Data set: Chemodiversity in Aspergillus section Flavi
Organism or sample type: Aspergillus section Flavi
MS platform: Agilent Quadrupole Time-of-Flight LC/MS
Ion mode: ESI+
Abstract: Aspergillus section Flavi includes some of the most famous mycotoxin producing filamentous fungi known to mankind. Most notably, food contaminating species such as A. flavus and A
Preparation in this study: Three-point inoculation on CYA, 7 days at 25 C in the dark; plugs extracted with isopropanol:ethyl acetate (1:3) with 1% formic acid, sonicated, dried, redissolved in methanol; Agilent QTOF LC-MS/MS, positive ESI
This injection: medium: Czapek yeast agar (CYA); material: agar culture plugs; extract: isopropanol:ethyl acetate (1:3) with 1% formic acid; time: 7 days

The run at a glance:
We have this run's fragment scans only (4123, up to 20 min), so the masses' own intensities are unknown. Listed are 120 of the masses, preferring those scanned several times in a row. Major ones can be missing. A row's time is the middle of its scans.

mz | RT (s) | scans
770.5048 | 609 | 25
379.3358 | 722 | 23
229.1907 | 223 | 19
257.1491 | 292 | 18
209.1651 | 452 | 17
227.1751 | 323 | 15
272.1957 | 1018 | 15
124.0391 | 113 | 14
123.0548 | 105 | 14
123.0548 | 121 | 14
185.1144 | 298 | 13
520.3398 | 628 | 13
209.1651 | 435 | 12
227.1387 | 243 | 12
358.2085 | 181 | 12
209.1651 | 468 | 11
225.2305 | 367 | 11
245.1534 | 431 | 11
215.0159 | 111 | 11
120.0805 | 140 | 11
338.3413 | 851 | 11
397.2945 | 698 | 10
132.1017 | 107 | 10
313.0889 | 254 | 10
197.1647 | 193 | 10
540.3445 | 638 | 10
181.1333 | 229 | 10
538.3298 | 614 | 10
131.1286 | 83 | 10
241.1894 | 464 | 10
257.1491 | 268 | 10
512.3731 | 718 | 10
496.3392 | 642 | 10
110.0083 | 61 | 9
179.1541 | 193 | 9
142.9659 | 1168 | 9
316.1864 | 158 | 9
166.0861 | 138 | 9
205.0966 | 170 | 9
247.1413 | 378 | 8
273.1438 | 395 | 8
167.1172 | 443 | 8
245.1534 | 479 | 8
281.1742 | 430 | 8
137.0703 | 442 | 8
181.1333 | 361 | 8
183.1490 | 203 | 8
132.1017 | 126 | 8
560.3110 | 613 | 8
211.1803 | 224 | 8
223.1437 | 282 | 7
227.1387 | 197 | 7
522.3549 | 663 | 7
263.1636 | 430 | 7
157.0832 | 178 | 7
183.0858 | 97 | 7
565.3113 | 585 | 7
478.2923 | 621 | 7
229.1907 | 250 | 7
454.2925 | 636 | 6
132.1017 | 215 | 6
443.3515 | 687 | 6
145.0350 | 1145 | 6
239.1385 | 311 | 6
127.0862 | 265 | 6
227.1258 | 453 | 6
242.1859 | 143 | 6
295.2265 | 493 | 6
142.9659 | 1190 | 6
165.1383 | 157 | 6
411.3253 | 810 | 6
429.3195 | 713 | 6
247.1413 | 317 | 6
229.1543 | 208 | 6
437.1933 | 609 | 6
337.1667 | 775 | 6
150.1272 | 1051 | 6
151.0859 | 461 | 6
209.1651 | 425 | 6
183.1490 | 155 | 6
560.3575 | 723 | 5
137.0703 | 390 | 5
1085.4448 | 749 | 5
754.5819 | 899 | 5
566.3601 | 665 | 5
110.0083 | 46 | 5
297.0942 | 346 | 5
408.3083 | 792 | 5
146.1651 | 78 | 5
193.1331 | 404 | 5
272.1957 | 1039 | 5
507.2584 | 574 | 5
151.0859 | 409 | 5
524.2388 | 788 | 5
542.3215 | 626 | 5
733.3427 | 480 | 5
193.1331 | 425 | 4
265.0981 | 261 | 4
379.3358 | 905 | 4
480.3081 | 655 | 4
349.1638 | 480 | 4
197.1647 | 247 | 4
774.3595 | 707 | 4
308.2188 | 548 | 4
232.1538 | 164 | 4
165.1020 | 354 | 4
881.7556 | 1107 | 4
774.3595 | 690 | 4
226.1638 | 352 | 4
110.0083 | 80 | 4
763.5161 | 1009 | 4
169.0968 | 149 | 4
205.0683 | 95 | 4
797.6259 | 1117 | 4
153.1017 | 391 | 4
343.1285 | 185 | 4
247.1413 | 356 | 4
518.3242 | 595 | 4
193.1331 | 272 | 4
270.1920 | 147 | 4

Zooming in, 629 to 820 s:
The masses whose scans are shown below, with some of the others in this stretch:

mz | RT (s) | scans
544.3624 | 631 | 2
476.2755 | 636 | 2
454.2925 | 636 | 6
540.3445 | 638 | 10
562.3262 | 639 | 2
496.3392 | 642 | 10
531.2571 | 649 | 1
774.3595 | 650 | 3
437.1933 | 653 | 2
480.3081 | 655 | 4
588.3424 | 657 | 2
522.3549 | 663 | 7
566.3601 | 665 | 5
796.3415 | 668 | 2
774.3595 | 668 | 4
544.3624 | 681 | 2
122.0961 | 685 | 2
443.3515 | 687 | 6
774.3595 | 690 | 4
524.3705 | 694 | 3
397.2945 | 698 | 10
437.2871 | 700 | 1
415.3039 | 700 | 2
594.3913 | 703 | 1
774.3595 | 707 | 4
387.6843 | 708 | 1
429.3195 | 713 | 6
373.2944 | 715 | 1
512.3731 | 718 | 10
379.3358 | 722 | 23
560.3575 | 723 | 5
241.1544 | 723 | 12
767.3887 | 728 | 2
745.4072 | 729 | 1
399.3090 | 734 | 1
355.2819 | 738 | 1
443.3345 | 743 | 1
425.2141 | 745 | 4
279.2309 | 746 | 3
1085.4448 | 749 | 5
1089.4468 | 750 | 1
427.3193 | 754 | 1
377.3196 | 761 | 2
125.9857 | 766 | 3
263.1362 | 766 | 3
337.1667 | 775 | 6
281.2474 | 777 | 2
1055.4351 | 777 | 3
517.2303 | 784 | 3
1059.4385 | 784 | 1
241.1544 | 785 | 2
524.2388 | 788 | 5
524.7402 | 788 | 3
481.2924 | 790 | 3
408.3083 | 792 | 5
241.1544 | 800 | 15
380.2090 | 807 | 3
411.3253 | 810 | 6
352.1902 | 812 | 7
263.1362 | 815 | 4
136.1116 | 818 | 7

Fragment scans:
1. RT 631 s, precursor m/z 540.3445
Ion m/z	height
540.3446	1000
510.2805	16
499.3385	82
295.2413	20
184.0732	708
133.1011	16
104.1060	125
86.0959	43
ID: Composition C29H51NO6P+; not identified further. Estimated probability 0.95.
Peak formulas, by exact mass:
540.3446 = C29H51NO6P+ precursor
499.3385 = C27H50NO5P+•
184.0732 = C5H15NO4P+
104.1060 = C5H14NO+
86.0959 = C5H12N+

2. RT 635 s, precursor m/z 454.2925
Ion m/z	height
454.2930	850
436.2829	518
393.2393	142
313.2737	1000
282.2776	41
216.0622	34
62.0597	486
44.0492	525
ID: Fragments are those of a lysophosphatidylethanolamine. Mass fits LPE 16:0, C21H44NO7P, as [M+H]+.
Peak formulas, by exact mass:
454.2930 = C21H45NO7P+ precursor
436.2829 = C21H43NO6P+
393.2393 = C19H38O6P+
313.2737 = C19H37O3+
282.2776 = C18H36NO+
62.0597 = C2H8NO+
44.0492 = C2H6N+

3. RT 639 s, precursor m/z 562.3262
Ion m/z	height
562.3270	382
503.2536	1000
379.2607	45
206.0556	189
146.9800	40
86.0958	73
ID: Composition C29H50NNaO6P+; not identified further. This ion alone may not settle the call. Estimated probability 0.93.
Peak formulas, by exact mass:
562.3270 = C29H50NNaO6P+ precursor
503.2536 = C26H41NaO6P+
206.0556 = C5H14NNaO4P+
86.0958 = C5H12N+

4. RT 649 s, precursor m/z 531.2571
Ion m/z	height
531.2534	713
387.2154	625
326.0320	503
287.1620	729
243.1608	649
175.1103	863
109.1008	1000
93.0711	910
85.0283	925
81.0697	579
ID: By mass alone: 109.1008 C8H13+, 85.0283 C4H5O2+, 81.0697 C6H9+. No formula scored well. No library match.

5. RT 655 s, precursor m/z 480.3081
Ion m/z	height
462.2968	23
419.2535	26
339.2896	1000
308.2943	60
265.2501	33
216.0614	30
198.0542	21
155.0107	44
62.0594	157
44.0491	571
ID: Level 3: LPE 18:1 | C23H46NO7P | [M+H]+.
Peak formulas, by exact mass:
339.2896 = C21H39O3+
308.2943 = C20H38NO+
155.0107 = C3H8O5P+
62.0594 = C2H8NO+
44.0491 = C2H6N+

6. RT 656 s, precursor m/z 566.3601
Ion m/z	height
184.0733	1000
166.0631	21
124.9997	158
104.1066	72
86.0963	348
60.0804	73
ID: Ranked ion formulas (unconfirmed): C31H53NO6P+, score 0.81. The first would be C31H52NO6P as [M+H]+. Assuming C31H53NO6P+: fragment formulas: 184.0733 C5H15NO4P+, 124.9997 C2H6O4P+, 104.1066 C5H14NO+, 86.0963 C5H12N+, 60.0804 C3H10N+. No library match.

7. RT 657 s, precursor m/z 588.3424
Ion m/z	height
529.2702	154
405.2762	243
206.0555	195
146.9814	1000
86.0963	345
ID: Neutral losses: C3H9N to 529.2702. By mass alone: 86.0963 C5H12N+. No formula scored well. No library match.

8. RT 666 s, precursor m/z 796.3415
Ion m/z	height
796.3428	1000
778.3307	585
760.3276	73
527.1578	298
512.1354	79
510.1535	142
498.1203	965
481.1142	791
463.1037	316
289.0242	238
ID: Neutral losses: H2O to 778.3307. No formula scored well. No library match.

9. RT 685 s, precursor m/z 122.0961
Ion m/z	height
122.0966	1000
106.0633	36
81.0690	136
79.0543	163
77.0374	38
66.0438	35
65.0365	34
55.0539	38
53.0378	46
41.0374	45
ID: Composition C8H12N+; not identified further. A better scan would help confirm this. Estimated probability 0.98.
Peak formulas, by exact mass:
122.0966 = C8H12N+ precursor
81.0690 = C6H9+
79.0543 = C6H7+
77.0374 = C6H5+
55.0539 = C4H7+
53.0378 = C4H5+

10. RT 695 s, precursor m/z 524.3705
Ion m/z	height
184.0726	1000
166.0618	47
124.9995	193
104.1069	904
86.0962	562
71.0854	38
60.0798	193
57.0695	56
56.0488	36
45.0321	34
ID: lysophosphatidylcholine; LPC 18:0; C26H54NO7P; [M+H]+.
Peak formulas, by exact mass:
184.0726 = C5H15NO4P+
166.0618 = C5H13NO3P+
124.9995 = C2H6O4P+
104.1069 = C5H14NO+
86.0962 = C5H12N+
60.0798 = C3H10N+
57.0695 = C4H9+

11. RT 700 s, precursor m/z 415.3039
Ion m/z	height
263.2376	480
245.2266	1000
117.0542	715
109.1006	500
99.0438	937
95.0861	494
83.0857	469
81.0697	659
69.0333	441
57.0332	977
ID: Ion C23H43O6+, likely [M+H]+ of C23H42O6; structure open. A better scan would help confirm this. Estimated probability 0.74.
Peak formulas, by exact mass:
263.2376 = C18H31O+
117.0542 = C5H9O3+
109.1006 = C8H13+
99.0438 = C5H7O2+
95.0861 = C7H11+
83.0857 = C6H11+
81.0697 = C6H9+
69.0333 = C4H5O+
57.0332 = C3H5O+

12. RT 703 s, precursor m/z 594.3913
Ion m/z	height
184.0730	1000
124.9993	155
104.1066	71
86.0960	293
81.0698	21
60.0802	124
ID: By mass alone: 104.1066 C5H14NO+, 86.0960 C5H12N+, 60.0802 C3H10N+. No formula scored well. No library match.

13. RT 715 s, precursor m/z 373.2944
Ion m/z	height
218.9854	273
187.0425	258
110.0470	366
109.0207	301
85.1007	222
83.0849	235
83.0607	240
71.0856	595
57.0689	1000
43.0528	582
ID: Ion formula probably C21H41O5+.

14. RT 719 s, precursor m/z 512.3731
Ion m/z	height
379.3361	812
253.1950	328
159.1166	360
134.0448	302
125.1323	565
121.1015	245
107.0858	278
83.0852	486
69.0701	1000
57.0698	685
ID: Ion formula probably C32H50NO4+. Estimated probability 0.76.
Ranked candidates for C32H49NO4 [M+H]+:
29% 1-(ergostan-3beta-yl)-aspartate, CC(C)C(C)C=CC(C)C1CCC2C3=CC=C4CC(OC(=O)C(N)CC(=O)O)CCC4(C)C3CCC21C
71% not listed
Peak formulas, by exact mass:
379.3361 = C28H43+
253.1950 = C19H25+
159.1166 = C12H15+
134.0448 = C4H8NO4+
125.1323 = C9H17+
121.1015 = C9H13+
107.0858 = C8H11+
83.0852 = C6H11+
69.0701 = C5H9+
57.0698 = C4H9+

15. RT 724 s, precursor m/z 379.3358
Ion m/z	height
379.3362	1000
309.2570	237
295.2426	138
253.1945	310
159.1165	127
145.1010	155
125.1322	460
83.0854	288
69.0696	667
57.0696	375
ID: Composition C28H43+; not identified further. Estimated probability 1.00. Class: Steroids and steroid derivatives.
Ranked candidates:
26% Ergosterol, CC(C)C(C)C=CC(C)C1CCC2C3=CC=C4CC(O)CCC4(C)C3CCC21C as [M+H-H2O]+
8% CC(C)C(C)C=CC(C)C1CCC2C3C(O)C=C4CC(O)CCC4(C)C3CCC12C as [M+H-2H2O]+
4% CC1=C(C=CC2=CCCC3(C)C2CCC3C(C)C=CC(C)C(C)C)CC(O)CC1 as [M+H-H2O]+
3% ergosta-7,22-diene-3beta,6beta-diol, CC(C)C(C)C=CC(C)C1CCC2C3=CC(O)C4CC(O)CCC4(C)C3CCC21C as [M+H-2H2O]+
59% not listed
Peak formulas, by exact mass:
379.3362 = C28H43+ precursor
309.2570 = C23H33+
295.2426 = C22H31+
253.1945 = C19H25+
159.1165 = C12H15+
145.1010 = C11H13+
125.1322 = C9H17+
83.0854 = C6H11+
69.0696 = C5H9+
57.0696 = C4H9+

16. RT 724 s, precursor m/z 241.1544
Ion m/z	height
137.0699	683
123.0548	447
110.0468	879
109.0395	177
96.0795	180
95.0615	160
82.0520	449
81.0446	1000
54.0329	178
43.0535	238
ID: Ion C12H21N2O3+, likely [M+H]+ of C12H20N2O3; structure open. Estimated probability 0.89.
Ranked candidates for C12H20N2O3 [M+H]+:
23% CCC(C)(O)c1cnc(CC(C)C)c(=O)n1O
19% Neohydroxyaspergillic Acid, CC(C)Cc1ncc(C(O)C(C)C)n(O)c1=O
58% not listed
Peak formulas, by exact mass:
137.0699 = C7H9N2O+
123.0548 = C6H7N2O+
110.0468 = C5H6N2O+•
109.0395 = C5H5N2O+
81.0446 = C4H5N2+
54.0329 = C3H4N+
43.0535 = C3H7+

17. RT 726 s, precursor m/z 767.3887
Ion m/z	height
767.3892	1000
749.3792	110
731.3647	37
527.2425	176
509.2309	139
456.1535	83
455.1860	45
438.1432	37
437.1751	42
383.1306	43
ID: Neutral losses: H2O to 749.3792, 2 H2O to 731.3647. No formula scored well. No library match.

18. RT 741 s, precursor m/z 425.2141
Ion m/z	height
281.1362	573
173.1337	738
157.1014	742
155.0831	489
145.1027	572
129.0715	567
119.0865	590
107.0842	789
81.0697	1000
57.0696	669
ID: Ion formula probably C20H34NaO8+. Estimated probability 0.61.
Peak formulas, by exact mass:
157.1014 = C12H13+
81.0697 = C6H9+
57.0696 = C4H9+

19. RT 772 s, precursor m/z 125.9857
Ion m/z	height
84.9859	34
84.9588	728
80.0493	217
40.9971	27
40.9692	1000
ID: Reads as inorganic or metal-containing ion. Estimated probability 0.80.

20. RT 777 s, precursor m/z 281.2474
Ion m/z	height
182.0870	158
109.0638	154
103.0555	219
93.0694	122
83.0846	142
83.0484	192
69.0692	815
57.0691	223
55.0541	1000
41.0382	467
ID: Ion C18H33O2+, likely [M+H]+ of C18H32O2; structure open. Estimated probability 0.84.
Peak formulas, by exact mass:
109.0638 = C7H9O+
93.0694 = C7H9+
83.0846 = C6H11+
83.0484 = C5H7O+
69.0692 = C5H9+
57.0691 = C4H9+
55.0541 = C4H7+
41.0382 = C3H5+

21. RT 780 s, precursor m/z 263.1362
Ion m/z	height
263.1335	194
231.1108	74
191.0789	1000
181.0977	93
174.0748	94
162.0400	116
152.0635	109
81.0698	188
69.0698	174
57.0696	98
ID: Ion C12H20N2NaO3+, likely [M+Na]+ of C12H20N2O3; structure open. Estimated probability 0.91. Class: Diazines. This ion alone may not settle the call.
Peak formulas, by exact mass:
263.1335 = C12H20N2NaO3+ precursor
231.1108 = C11H16N2NaO2+
191.0789 = C8H12N2NaO2+
162.0400 = C6H7N2NaO2+•
81.0698 = C6H9+
69.0698 = C5H9+
57.0696 = C4H9+

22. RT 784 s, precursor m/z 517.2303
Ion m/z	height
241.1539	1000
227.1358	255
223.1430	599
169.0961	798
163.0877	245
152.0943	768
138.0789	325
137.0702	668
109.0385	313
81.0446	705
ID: By mass alone: 109.0385 C5H5N2O+, 81.0446 C4H5N2+. No formula scored well. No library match.

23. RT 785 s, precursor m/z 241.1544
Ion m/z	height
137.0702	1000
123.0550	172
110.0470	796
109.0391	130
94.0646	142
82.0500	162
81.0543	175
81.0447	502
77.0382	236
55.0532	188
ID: Ion C12H21N2O3+, likely [M+H]+ of C12H20N2O3; structure open. Estimated probability 0.89.
Ranked candidates for C12H20N2O3 [M+H]+:
23% CCC(C)(O)c1cnc(CC(C)C)c(=O)n1O
19% Neohydroxyaspergillic Acid, CC(C)Cc1ncc(C(O)C(C)C)n(O)c1=O
58% not listed
Peak formulas, by exact mass:
137.0702 = C7H9N2O+
123.0550 = C6H7N2O+
110.0470 = C5H6N2O+•
109.0391 = C5H5N2O+
94.0646 = C6H8N+
81.0447 = C4H5N2+
77.0382 = C6H5+
55.0532 = C4H7+

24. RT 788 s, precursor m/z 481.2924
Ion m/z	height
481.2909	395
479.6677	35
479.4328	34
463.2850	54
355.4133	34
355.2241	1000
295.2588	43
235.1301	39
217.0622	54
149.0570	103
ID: Ion C28H42NaO5+, likely [M+Na]+ of C28H42O5; structure open. This ion alone may not settle the call. Estimated probability 0.83.
Peak formulas, by exact mass:
481.2909 = C28H42NaO5+ precursor
295.2588 = C17H36NaO2+
149.0570 = C7H10NaO2+

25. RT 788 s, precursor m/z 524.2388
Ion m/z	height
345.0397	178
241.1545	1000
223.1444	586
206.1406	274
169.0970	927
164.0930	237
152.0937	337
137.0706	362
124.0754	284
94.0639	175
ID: By mass alone: 137.0706 C7H9N2O+. No formula scored well. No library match.

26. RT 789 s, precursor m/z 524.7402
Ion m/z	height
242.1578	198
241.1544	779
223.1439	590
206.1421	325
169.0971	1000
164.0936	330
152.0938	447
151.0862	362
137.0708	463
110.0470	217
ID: By mass alone: 137.0708 C7H9N2O+. No formula scored well. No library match.

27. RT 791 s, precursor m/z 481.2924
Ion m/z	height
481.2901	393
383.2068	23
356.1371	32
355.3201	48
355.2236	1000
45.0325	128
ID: Ion formula probably C28H42NaO5+. A better scan would help confirm this. Estimated probability 0.73.
Ranked candidates for C28H42O5 [M+Na]+:
26% Chaxine B, CC(C)C(C)C=CC(C)C1CCC2C(=CC(=O)OC3(C)CCC(O)CC3=O)C(=O)CCC21C
74% not listed
Peak formulas, by exact mass:
481.2901 = C28H42NaO5+ precursor
355.2236 = C21H32NaO3+
45.0325 = C2H5O+

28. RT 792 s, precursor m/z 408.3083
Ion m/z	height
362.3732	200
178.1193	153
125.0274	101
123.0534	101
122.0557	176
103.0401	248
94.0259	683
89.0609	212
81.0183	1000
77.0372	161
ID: Ranked ion formulas (unconfirmed): C24H42NO4+, score 0.19. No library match.

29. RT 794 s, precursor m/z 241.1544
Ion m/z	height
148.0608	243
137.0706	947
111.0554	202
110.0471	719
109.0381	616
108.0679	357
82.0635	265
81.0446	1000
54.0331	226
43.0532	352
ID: Ion C12H21N2O3+, likely [M+H]+ of C12H20N2O3; structure open. Estimated probability 0.90.
Ranked candidates for C12H20N2O3 [M+H]+:
23% CCC(C)(O)c1cnc(CC(C)C)c(=O)n1O
19% Neohydroxyaspergillic Acid, CC(C)Cc1ncc(C(O)C(C)C)n(O)c1=O
58% not listed
Peak formulas, by exact mass:
137.0706 = C7H9N2O+
111.0554 = C5H7N2O+
110.0471 = C5H6N2O+•
108.0679 = C6H8N2+•
81.0446 = C4H5N2+
54.0331 = C3H4N+
43.0532 = C3H7+

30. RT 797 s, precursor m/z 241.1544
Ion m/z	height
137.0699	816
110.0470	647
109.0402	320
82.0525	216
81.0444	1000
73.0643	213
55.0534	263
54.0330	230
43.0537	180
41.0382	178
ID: Ion C12H21N2O3+, likely [M+H]+ of C12H20N2O3; structure open. Estimated probability 0.90.
Ranked candidates for C12H20N2O3 [M+H]+:
23% CCC(C)(O)c1cnc(CC(C)C)c(=O)n1O
19% Neohydroxyaspergillic Acid, CC(C)Cc1ncc(C(O)C(C)C)n(O)c1=O
58% not listed
Peak formulas, by exact mass:
137.0699 = C7H9N2O+
110.0470 = C5H6N2O+•
109.0402 = C5H5N2O+
81.0444 = C4H5N2+
73.0643 = C4H9O+
55.0534 = C4H7+
54.0330 = C3H4N+
43.0537 = C3H7+
41.0382 = C3H5+

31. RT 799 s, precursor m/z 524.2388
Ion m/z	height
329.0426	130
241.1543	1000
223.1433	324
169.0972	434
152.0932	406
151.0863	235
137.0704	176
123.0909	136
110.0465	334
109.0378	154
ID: By mass alone: 151.0863 C8H11N2O+, 123.0909 C7H11N2+. No formula scored well. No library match.

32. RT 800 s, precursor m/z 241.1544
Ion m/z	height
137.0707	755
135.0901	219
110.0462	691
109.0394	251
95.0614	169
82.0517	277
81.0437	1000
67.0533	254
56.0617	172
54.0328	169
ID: Ion C12H21N2O3+, likely [M+H]+ of C12H20N2O3; structure open. Estimated probability 0.87.
Ranked candidates for C12H20N2O3 [M+H]+:
23% CCC(C)(O)c1cnc(CC(C)C)c(=O)n1O
19% Neohydroxyaspergillic Acid, CC(C)Cc1ncc(C(O)C(C)C)n(O)c1=O
58% not listed
Peak formulas, by exact mass:
137.0707 = C7H9N2O+
109.0394 = C5H5N2O+
81.0437 = C4H5N2+
67.0533 = C5H7+
54.0328 = C3H4N+

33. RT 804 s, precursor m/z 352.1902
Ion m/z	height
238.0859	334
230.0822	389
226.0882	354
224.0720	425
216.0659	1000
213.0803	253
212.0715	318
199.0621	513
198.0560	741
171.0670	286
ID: Ion formula probably C22H26NO3+.

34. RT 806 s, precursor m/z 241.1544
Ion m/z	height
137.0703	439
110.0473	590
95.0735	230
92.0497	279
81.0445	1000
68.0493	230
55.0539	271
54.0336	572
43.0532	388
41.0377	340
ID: Ion C12H21N2O3+, likely [M+H]+ of C12H20N2O3; structure open. Estimated probability 0.89. Class: Diazines.
Ranked candidates for C12H20N2O3 [M+H]+:
23% CCC(C)(O)c1cnc(CC(C)C)c(=O)n1O
19% Neohydroxyaspergillic Acid, CC(C)Cc1ncc(C(O)C(C)C)n(O)c1=O
58% not listed
Peak formulas, by exact mass:
137.0703 = C7H9N2O+
110.0473 = C5H6N2O+•
92.0497 = C6H6N+
81.0445 = C4H5N2+
68.0493 = C4H6N+
55.0539 = C4H7+
54.0336 = C3H4N+
43.0532 = C3H7+
41.0377 = C3H5+

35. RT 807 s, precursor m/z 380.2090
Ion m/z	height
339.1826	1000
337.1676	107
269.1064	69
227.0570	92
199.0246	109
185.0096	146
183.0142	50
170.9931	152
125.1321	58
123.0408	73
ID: Reads as iron adduct ion (FeC16H38NO5+). Estimated probability 0.63.

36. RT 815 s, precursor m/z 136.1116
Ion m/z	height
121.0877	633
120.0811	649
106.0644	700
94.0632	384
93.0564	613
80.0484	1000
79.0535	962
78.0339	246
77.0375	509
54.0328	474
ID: Composition C9H14N+; not identified further. Estimated probability 1.00.
Peak formulas, by exact mass:
121.0877 = C8H11N+•
120.0811 = C8H10N+
106.0644 = C7H8N+
93.0564 = C6H7N+•
80.0484 = C5H6N+
79.0535 = C6H7+
78.0339 = C5H4N+
77.0375 = C6H5+
54.0328 = C3H4N+

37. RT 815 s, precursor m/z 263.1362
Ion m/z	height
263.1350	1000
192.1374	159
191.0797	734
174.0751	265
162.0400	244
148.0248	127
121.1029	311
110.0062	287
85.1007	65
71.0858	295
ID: Ion formula probably C12H20N2NaO3+. A better scan would help confirm this.

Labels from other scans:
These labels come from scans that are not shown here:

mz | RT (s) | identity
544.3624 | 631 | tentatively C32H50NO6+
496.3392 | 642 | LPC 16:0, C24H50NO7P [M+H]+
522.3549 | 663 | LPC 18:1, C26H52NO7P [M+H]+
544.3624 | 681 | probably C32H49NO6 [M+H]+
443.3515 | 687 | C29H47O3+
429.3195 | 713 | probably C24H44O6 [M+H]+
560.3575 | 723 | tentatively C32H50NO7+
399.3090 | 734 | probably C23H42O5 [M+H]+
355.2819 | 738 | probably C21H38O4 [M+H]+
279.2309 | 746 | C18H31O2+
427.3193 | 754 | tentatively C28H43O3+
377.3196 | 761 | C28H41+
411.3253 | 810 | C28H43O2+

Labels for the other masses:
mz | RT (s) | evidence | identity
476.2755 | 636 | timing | probably [M+Na]+ of the molecule that gives 454.2925 (LPE 16:0)
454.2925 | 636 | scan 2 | LPE 16:0, C21H44NO7P [M+H]+
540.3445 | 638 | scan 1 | C29H51NO6P+
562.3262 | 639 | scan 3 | probably C29H50NNaO6P+
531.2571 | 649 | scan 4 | unknown
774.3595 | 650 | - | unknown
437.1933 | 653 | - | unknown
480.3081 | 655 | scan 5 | LPE 18:1, C23H46NO7P [M+H]+
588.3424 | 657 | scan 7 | unknown
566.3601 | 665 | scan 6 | unknown
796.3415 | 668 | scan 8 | unknown
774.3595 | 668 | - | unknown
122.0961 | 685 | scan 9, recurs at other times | probably C8H12N+ (perhaps background, or a peak's tail)
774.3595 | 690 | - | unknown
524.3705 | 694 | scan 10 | LPC 18:0, C26H54NO7P [M+H]+
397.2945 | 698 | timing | probably [M+H-H2O]+ of the molecule that gives 415.3039 (C23H42O6)
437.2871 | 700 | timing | probably [M+Na]+ of the molecule that gives 415.3039 (C23H42O6)
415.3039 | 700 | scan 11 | probably C23H42O6 [M+H]+
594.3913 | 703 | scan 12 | unknown
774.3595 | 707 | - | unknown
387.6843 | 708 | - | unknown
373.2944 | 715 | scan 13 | tentatively C21H41O5+
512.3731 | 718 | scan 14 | tentatively C32H50NO4+
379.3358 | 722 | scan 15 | C28H43+
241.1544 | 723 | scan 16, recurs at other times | probably C12H20N2O3 [M+H]+ (perhaps background, or a peak's tail)
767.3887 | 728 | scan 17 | unknown
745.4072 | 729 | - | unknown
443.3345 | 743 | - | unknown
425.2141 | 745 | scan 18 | tentatively C20H34NaO8+
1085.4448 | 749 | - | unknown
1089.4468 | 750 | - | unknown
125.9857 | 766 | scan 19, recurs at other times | probably an inorganic or metal-containing ion (perhaps background, or a peak's tail)
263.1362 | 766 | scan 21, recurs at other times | probably C12H20N2O3 [M+Na]+ (perhaps background, or a peak's tail)
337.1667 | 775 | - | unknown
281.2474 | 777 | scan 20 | probably C18H32O2 [M+H]+
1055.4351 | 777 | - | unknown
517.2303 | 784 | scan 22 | unknown
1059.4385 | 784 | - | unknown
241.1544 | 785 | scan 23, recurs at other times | probably C12H20N2O3 [M+H]+ (perhaps background, or a peak's tail)
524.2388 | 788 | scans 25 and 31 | unknown
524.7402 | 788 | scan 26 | unknown
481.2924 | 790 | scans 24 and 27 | probably C28H42O5 [M+Na]+
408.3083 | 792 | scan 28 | unknown
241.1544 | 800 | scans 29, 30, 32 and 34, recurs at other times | probably C12H20N2O3 [M+H]+ (perhaps background, or a peak's tail)
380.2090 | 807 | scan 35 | probably an iron adduct ion
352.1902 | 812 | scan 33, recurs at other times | tentatively C22H26NO3+ (perhaps background, or a peak's tail)
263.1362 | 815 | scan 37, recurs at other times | tentatively C12H20N2NaO3+ (perhaps background, or a peak's tail)
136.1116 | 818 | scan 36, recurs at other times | C9H14N+ (perhaps background, or a peak's tail)

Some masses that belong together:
- At 636 s, 2 masses probably come from one molecule, LPE 16:0 (C21H44NO7P): 454.2925 [M+H]+ and 476.2755 [M+Na]+.
- At 700 s, 3 masses probably come from one molecule, C23H42O6: 415.3039 [M+H]+, 437.2871 [M+Na]+ and 397.2945 [M+H-H2O]+.